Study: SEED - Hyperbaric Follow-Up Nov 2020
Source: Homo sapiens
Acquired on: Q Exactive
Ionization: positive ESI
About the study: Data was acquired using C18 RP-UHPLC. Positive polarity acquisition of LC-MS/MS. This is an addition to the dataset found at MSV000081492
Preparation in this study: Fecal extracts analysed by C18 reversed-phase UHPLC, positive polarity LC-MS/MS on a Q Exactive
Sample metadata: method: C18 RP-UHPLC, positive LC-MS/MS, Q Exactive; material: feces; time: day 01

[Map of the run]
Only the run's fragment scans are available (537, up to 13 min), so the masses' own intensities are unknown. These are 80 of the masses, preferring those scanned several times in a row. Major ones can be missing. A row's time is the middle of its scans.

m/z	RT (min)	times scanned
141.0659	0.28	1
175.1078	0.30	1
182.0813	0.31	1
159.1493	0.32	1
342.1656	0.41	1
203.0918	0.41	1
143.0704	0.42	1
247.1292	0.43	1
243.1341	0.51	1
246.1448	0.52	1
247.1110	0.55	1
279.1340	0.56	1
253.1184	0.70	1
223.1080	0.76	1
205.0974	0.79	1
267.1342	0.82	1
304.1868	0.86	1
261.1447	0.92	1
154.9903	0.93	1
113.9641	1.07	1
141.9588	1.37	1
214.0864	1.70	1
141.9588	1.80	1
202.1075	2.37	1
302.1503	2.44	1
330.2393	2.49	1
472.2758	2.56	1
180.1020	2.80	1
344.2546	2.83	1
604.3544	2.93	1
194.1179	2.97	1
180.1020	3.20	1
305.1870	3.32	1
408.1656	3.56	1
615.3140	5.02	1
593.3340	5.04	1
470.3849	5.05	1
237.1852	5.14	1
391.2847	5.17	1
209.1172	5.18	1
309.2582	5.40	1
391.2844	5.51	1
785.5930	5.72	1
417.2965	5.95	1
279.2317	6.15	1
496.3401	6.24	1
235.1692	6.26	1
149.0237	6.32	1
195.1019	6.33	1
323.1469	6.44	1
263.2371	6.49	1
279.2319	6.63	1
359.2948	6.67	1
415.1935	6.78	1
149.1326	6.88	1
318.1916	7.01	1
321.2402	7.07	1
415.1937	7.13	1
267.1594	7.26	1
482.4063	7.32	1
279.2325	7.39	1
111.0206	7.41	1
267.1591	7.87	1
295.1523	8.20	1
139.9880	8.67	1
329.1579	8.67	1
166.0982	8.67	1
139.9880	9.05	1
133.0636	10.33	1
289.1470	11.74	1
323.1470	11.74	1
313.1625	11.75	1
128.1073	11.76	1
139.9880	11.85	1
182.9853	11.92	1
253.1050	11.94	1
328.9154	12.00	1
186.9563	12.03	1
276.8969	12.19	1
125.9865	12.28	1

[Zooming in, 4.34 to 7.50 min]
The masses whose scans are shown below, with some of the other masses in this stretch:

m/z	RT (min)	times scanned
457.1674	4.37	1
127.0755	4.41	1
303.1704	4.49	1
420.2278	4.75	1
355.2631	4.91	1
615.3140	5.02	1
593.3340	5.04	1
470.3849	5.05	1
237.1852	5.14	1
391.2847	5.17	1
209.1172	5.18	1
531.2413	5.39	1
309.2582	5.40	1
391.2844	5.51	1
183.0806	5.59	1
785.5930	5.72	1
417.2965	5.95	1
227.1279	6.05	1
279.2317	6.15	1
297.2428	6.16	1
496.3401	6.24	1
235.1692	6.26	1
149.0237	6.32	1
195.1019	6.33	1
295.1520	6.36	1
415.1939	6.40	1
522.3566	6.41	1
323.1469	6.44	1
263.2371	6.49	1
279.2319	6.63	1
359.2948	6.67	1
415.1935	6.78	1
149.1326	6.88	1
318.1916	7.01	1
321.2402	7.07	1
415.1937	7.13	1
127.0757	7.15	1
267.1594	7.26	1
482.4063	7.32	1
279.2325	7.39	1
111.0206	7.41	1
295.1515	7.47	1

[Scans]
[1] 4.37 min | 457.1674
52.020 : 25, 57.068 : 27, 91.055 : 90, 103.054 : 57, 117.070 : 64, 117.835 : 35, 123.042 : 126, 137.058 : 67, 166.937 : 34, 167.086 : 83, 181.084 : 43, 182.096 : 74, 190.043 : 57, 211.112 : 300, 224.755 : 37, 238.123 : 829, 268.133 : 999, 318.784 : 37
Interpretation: By mass alone: 117.070 C9H9+, 103.054 C8H7+, 91.055 C7H7+.

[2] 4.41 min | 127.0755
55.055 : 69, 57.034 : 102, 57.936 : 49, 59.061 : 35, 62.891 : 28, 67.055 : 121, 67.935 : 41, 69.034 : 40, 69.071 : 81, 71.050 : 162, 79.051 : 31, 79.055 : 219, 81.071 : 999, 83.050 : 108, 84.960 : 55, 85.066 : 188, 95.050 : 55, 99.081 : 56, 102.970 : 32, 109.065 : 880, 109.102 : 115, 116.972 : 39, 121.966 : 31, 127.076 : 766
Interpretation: Likely formula C7H10O2 ([M+H]+, ion C7H11O2+). Estimated probability 0.90.
Structure candidates for C7H10O2 [M+H]+, most likely first:
  2-methylhex-2-enedial, CC(C=O)=CCCC=O 0.11
  none of these 0.89
Assigned peaks:
  127.076 C7H11O2+ precursor
  109.065 C7H9O+ (loss of H2O)
  99.081 C6H11O+ (loss of CO)
  95.050 C6H7O+ (loss of CH4O)
  85.066 C5H9O+ (loss of C2H2O)
  83.050 C5H7O+ (loss of C2H4O)
  81.071 C6H9+ (loss of CH2O2)
  79.055 C6H7+ (loss of CH4O2)
  71.050 C4H7O+ (loss of C3H4O)
  69.071 C5H9+ (loss of C2H2O2)
  67.055 C5H7+ (loss of C2H4O2)
  57.034 C3H5O+ (loss of C4H6O)
  55.055 C4H7+ (loss of C3H4O2)

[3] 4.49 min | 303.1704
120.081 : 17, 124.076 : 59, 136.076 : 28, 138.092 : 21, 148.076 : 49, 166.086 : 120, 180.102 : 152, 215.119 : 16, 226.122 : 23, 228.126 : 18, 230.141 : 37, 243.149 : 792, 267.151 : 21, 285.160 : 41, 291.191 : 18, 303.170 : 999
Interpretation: Tentatively CCC1=C(C)C(=O)NC1=Cc1[nH]c(C)c(CCC(=O)O)c1C or a related isomer (C17H22N2O3, [M+H]+). Estimated probability 0.52.
Structure candidates for C17H22N2O3 [M+H]+, most likely first:
  CCC1=C(C)C(=O)NC1=Cc1[nH]c(C)c(CCC(=O)O)c1C 0.29
  CCC1=C(CC)C(=Cc2[nH]cc(CCC(=O)O)c2C)NC1=O 0.05
  CCC1=C(C)C(=O)NC1=Cc1cc(C)c(CCCC(=O)O)[nH]1 0.04
  none of these 0.62
Assigned peaks:
  303.170 C17H23N2O3+ precursor
  285.160 C17H21N2O2+ (loss of H2O)
  243.149 C15H19N2O+ (loss of C2H4O2)
  180.102 C10H14NO2+
  166.086 C9H12NO2+
  148.076 C9H10NO+
  124.076 C7H10NO+

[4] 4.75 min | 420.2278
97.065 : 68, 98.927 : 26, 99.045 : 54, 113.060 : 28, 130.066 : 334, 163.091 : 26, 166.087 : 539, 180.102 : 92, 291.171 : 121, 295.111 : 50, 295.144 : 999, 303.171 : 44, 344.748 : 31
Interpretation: Ion formula probably C25H30N3O3+. Estimated probability 0.61.
Assigned peaks:
  303.171 C17H23N2O3+
  295.144 C18H19N2O2+
  291.171 C16H23N2O3+
  180.102 C10H14NO2+
  166.087 C9H12NO2+
  130.066 C9H8N+
  99.045 C5H7O2+
  97.065 C6H9O+

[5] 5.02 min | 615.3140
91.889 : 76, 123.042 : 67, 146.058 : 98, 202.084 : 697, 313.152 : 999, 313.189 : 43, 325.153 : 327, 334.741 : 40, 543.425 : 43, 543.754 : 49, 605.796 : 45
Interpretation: Tentatively Urobilinogen, CCC1=C(C)C(Cc2[nH]c(Cc3[nH]c(CC4NC(=O)C(C)=C4CC)c(C)c3CCC(=O)O)c(CCC(=O)O)c2C)NC1=O (C33H44N4O6, [M+Na]+). Estimated probability 0.61.
Structure candidates for C33H44N4O6 [M+Na]+, most likely first:
  Urobilinogen, CCC1=C(C)C(Cc2[nH]c(Cc3[nH]c(CC4NC(=O)C(C)=C4CC)c(C)c3CCC(=O)O)c(CCC(=O)O)c2C)NC1=O 0.61
  CCC1=C(C)C(Cc2[nH]c(Cc3[nH]c(CC4NC(=O)C(CC)=C4C)c(C)c3CCC(=O)O)c(CCC(=O)O)c2C)NC1=O 0.08
  none of these 0.31
Assigned peaks:
  325.153 C17H22N2NaO3+
  202.084 C10H13NNaO2+
  146.058 C7H9NNaO+
  123.042 C5H8NaO2+

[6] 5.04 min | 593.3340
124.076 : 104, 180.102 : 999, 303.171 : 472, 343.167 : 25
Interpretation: Comes out with scan 5, and together they fit one molecule, C33H44N4O6, as [M+Na]+ there and [M+H]+ here. Tentatively Urobilinogen, CCC1=C(C)C(Cc2[nH]c(Cc3[nH]c(CC4NC(=O)C(C)=C4CC)c(C)c3CCC(=O)O)c(CCC(=O)O)c2C)NC1=O (C33H44N4O6, [M+H]+). Estimated probability 0.69. Likely class: Tetrapyrroles and derivatives.
Structure candidates for C33H44N4O6 [M+H]+, most likely first:
  Urobilinogen, CCC1=C(C)C(Cc2[nH]c(Cc3[nH]c(CC4NC(=O)C(C)=C4CC)c(C)c3CCC(=O)O)c(CCC(=O)O)c2C)NC1=O 0.69
  CCC1=C(C)C(Cc2[nH]c(Cc3[nH]c(CC4NC(=O)C(CC)=C4C)c(C)c3CCC(=O)O)c(CCC(=O)O)c2C)NC1=O 0.06
  none of these 0.25
Assigned peaks:
  303.171 C17H23N2O3+
  180.102 C10H14NO2+
  124.076 C7H10NO+

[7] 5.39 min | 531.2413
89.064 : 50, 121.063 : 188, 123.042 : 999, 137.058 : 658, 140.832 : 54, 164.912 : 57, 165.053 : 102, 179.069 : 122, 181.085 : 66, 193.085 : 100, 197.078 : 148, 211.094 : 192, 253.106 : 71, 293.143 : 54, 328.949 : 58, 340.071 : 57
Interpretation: No confident match or formula.

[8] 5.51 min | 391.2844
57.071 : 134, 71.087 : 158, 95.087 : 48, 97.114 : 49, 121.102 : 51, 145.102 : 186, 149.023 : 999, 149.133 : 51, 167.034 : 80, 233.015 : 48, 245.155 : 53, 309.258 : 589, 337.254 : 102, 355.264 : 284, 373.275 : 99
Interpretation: Likely 12-Ketolithocholic acid, CC(CCC(=O)O)C1CCC2C3CCC4CC(O)CCC4(C)C3CC(=O)C12C or a close isomer (C24H38O4, [M+H]+). Estimated probability 0.74. Likely class: Steroids and steroid derivatives.
Structure candidates for C24H38O4 [M+H]+, most likely first:
  12-Ketolithocholic acid, CC(CCC(=O)O)C1CCC2C3CCC4CC(O)CCC4(C)C3CC(=O)C12C 0.28
  3beta-Hydroxy-11-oxo-5beta-cholan-24-oic Acid, CC(CCC(=O)O)C1CCC2C3CCC4CC(O)CCC4(C)C3C(=O)CC12C 0.12
  3alpha,7beta-Dihydroxy-5beta-chol-22-en-24-oic Acid, CC(C=CC(=O)O)C1CCC2C3C(O)CC4CC(O)CCC4(C)C3CCC12C 0.06
  7beta-Hydroxy-12-oxo-5beta-cholan-24-oic Acid, CC(CCC(=O)O)C1CCC2C3C(O)CC4CCCCC4(C)C3CC(=O)C12C 0.05
  none of these 0.49
Assigned peaks:
  373.275 C24H37O3+ (loss of H2O)
  355.264 C24H35O2+ (loss of 2 H2O)
  337.254 C24H33O+ (loss of 3 H2O)
  245.155 C16H21O2+
  167.034 C8H7O4+
  149.133 C11H17+
  149.023 C8H5O3+
  145.102 C11H13+
  121.102 C9H13+
  71.087 C5H11+
  57.071 C4H9+

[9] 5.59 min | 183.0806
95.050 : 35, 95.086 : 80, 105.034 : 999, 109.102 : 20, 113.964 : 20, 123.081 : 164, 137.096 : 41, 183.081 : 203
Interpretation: Ion formula probably C13H11O+. Estimated probability 0.86. Likely class: Benzene and substituted derivatives.
Assigned peaks:
  183.081 C13H11O+ precursor
  105.034 C7H5O+ (loss of C6H6)

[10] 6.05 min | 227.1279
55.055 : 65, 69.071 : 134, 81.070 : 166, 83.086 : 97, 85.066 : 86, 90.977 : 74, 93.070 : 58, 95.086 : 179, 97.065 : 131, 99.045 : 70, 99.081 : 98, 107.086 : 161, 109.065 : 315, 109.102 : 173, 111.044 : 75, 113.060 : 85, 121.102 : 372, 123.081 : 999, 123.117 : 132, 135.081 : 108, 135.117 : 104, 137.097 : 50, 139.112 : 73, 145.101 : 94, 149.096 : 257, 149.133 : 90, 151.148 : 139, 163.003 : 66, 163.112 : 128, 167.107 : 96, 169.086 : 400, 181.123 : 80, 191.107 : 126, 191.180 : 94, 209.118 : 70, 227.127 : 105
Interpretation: Likely formula C12H18O4 ([M+H]+, ion C12H19O4+). Estimated probability 0.75.
Assigned peaks:
  227.127 C12H19O4+ precursor
  209.118 C12H17O3+ (loss of H2O)
  191.107 C12H15O2+ (loss of 2 H2O)
  181.123 C11H17O2+ (loss of CH2O2)
  169.086 C9H13O3+ (loss of C3H6O)
  167.107 C10H15O2+ (loss of C2H4O2)
  163.112 C11H15O+ (loss of CH2O2 + H2O)
  149.133 C11H17+ (loss of CH2O4)
  149.096 C10H13O+ (loss of C2H6O3)
  145.101 C11H13+
  139.112 C9H15O+ (loss of C3H4O3)
  137.097 C9H13O+ (loss of C3H6O3)
  135.117 C10H15+ (loss of C2H4O4)
  135.081 C9H11O+ (loss of C3H8O3)
  123.117 C9H15+
  123.081 C8H11O+
  121.102 C9H13+
  113.060 C6H9O2+
  111.044 C6H7O2+
  109.102 C8H13+
  109.065 C7H9O+
  107.086 C8H11+
  99.081 C6H11O+
  99.045 C5H7O2+
  97.065 C6H9O+
  95.086 C7H11+
  93.070 C7H9+
  85.066 C5H9O+
  83.086 C6H11+
  81.070 C6H9+
  69.071 C5H9+
  55.055 C4H7+

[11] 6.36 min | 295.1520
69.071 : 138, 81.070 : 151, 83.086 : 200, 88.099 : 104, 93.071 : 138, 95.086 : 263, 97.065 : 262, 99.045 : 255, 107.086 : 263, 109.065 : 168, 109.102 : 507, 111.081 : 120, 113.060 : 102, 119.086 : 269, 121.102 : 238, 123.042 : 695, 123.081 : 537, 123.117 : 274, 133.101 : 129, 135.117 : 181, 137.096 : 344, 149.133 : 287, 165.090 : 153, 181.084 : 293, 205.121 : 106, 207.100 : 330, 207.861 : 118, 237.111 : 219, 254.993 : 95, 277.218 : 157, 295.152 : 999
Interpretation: By mass alone: 149.133 C11H17+, 137.096 C9H13O+, 135.117 C10H15+, 123.117 C9H15+, 123.081 C8H11O+, 121.102 C9H13+, 119.086 C9H11+, 113.060 C6H9O2+, 111.081 C7H11O+, 109.102 C8H13+, 109.065 C7H9O+, 107.086 C8H11+, 99.045 C5H7O2+, 97.065 C6H9O+, 93.071 C7H9+, 81.070 C6H9+. Candidate ion formulas, none certain: C14H24NaO5+, score 0.11.

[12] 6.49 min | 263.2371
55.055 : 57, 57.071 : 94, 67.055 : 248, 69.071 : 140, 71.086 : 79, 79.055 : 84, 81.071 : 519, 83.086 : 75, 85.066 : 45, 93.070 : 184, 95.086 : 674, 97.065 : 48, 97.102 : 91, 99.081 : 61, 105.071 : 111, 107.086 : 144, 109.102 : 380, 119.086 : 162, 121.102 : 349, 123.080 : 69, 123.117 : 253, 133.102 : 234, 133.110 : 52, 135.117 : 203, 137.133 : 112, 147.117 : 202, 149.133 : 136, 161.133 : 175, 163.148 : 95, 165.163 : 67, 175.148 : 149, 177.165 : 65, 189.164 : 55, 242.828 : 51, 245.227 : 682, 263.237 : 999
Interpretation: The ion is C18H31O+. Estimated probability 1.00. Likely class: Fatty Acyls.
Assigned peaks:
  263.237 C18H31O+ precursor
  245.227 C18H29+ (loss of H2O)
  189.164 C14H21+ (loss of C4H10O)
  177.165 C13H21+ (loss of C5H10O)
  175.148 C13H19+ (loss of C5H12O)
  163.148 C12H19+
  161.133 C12H17+
  149.133 C11H17+
  147.117 C11H15+
  137.133 C10H17+
  135.117 C10H15+
  133.102 C10H13+
  123.117 C9H15+
  123.080 C8H11O+
  121.102 C9H13+
  119.086 C9H11+
  109.102 C8H13+
  107.086 C8H11+
  105.071 C8H9+
  99.081 C6H11O+
  97.102 C7H13+
  97.065 C6H9O+
  95.086 C7H11+
  93.070 C7H9+
  85.066 C5H9O+
  83.086 C6H11+
  81.071 C6H9+
  79.055 C6H7+
  71.086 C5H11+
  69.071 C5H9+
  67.055 C5H7+
  57.071 C4H9+
  55.055 C4H7+

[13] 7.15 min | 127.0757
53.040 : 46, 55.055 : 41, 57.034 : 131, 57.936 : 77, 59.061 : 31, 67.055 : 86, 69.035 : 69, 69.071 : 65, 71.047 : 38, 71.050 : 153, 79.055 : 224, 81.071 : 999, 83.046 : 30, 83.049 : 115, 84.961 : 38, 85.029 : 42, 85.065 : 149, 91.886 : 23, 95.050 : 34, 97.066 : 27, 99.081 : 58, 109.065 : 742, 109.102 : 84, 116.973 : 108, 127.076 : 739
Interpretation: Likely formula C7H10O2 ([M+H]+, ion C7H11O2+). Estimated probability 0.90.
Structure candidates for C7H10O2 [M+H]+, most likely first:
  2-methylhex-2-enedial, CC(C=O)=CCCC=O 0.11
  none of these 0.89
Assigned peaks:
  127.076 C7H11O2+ precursor
  109.065 C7H9O+ (loss of H2O)
  99.081 C6H11O+ (loss of CO)
  85.065 C5H9O+ (loss of C2H2O)
  85.029 C4H5O2+ (loss of C3H6)
  83.049 C5H7O+ (loss of C2H4O)
  81.071 C6H9+ (loss of CH2O2)
  79.055 C6H7+ (loss of CH4O2)
  71.050 C4H7O+ (loss of C3H4O)
  69.071 C5H9+ (loss of C2H2O2)
  69.035 C4H5O+ (loss of C3H6O)
  67.055 C5H7+ (loss of C2H4O2)
  57.034 C3H5O+ (loss of C4H6O)
  55.055 C4H7+ (loss of C3H4O2)
  53.040 C4H5+ (loss of C3H6O2)

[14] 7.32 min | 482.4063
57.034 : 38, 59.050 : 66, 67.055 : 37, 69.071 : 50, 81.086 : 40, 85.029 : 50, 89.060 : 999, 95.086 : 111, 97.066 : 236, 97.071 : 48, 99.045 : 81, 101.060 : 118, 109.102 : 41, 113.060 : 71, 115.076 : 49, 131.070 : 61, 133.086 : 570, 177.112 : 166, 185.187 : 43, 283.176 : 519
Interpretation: Likely formula C25H52O7 ([M+NH4]+, ion C25H56NO7+). Estimated probability 0.89. Likely class: Organooxygen compounds.
Structure candidates for C25H52O7 [M+NH4]+, most likely first:
  CCCCCCCCCCCCCOCCOCCOCCOCCOCCOCCO 0.28
  CCCCCCCCCCCC(C)OCCOCCOCCOCCOCCOCCO (in silico) 0.06
  none of these 0.66
Assigned peaks:
  283.176 C12H27O7+
  131.070 C6H11O3+
  115.076 C6H11O2+
  113.060 C6H9O2+
  109.102 C8H13+
  101.060 C5H9O2+
  99.045 C5H7O2+
  97.066 C6H9O+
  95.086 C7H11+
  85.029 C4H5O2+
  69.071 C5H9+
  59.050 C3H7O+

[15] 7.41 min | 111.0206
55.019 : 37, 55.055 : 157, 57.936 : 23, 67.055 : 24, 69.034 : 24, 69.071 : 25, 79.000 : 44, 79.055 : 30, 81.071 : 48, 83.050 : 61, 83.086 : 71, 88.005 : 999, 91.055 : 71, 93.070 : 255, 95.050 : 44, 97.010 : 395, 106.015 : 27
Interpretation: Not annotated.

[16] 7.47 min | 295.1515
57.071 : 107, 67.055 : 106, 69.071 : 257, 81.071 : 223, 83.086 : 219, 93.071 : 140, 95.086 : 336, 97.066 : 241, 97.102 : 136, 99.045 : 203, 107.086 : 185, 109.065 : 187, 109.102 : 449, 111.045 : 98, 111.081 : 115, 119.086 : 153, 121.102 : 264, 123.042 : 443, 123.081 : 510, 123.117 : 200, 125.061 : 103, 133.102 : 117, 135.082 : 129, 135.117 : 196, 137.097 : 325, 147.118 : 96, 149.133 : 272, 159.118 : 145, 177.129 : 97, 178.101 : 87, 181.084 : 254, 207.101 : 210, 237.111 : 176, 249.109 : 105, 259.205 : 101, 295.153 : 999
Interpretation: Ion formula probably C14H24NaO5+. This ion alone may not settle the call. Estimated probability 0.75.
Assigned peaks:
  295.153 C14H24NaO5+ precursor
  237.111 C11H18NaO4+ (loss of C3H6O)
  207.101 C10H16NaO3+ (loss of C4H8O2)
  181.084 C8H14NaO3+
  177.129 C12H17O+
  159.118 C12H15+
  149.133 C11H17+
  147.118 C11H15+
  137.097 C9H13O+
  135.117 C10H15+
  135.082 C9H11O+
  133.102 C10H13+
  125.061 C7H9O2+
  123.117 C9H15+
  123.081 C8H11O+
  123.042 C5H8NaO2+
  121.102 C9H13+
  119.086 C9H11+
  111.081 C7H11O+
  111.045 C6H7O2+
  109.102 C8H13+
  109.065 C7H9O+
  107.086 C8H11+
  99.045 C5H7O2+
  97.102 C7H13+
  97.066 C6H9O+
  95.086 C7H11+
  93.071 C7H9+
  83.086 C6H11+
  81.071 C6H9+
  69.071 C5H9+
  67.055 C5H7+
  57.071 C4H9+

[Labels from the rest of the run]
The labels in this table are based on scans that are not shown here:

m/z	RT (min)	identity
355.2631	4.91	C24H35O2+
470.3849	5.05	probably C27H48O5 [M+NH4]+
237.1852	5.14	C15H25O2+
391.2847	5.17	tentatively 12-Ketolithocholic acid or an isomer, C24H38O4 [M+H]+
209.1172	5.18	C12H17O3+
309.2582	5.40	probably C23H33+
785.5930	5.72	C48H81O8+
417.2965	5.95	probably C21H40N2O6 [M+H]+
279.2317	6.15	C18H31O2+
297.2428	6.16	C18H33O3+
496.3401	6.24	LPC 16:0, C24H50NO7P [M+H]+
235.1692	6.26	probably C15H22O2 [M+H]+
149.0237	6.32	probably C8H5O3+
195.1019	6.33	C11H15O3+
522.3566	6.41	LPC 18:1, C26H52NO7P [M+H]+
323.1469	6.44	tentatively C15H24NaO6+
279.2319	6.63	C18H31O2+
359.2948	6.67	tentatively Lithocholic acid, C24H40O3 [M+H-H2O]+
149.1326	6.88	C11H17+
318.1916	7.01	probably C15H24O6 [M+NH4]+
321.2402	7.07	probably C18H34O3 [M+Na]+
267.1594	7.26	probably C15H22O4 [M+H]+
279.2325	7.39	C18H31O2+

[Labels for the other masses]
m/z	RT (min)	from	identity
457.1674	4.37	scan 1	unassigned
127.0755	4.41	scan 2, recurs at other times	probably C7H10O2 [M+H]+ (perhaps background, or a peak's tail)
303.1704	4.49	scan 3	tentatively CCC1=C(C)C(=O)NC1=Cc1[nH]c(C)c(CCC(=O)O)c1C or an isomer, C17H22N2O3 [M+H]+
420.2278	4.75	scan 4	tentatively C25H30N3O3+
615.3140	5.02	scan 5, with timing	probably [M+Na]+ of the molecule that gives 593.3340 (tentatively Urobilinogen)
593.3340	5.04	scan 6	tentatively Urobilinogen, C33H44N4O6 [M+H]+
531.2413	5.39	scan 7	unassigned
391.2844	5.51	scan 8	likely 12-Ketolithocholic acid or an isomer, C24H38O4 [M+H]+
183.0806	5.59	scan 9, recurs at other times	tentatively C13H11O+ (perhaps background, or a peak's tail)
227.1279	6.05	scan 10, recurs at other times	probably C12H18O4 [M+H]+ (perhaps background, or a peak's tail)
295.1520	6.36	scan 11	unassigned
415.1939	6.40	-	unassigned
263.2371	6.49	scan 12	C18H31O+
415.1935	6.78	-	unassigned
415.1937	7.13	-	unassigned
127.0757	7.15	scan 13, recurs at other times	probably C7H10O2 [M+H]+ (perhaps background, or a peak's tail)
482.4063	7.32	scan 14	probably C25H52O7 [M+NH4]+
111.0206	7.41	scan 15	unassigned
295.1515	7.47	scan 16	tentatively C14H24NaO5+

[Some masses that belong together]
- At 5.04 min, 2 masses probably come from one molecule, tentatively Urobilinogen (C33H44N4O6): 593.3340 [M+H]+ and 615.3140 [M+Na]+.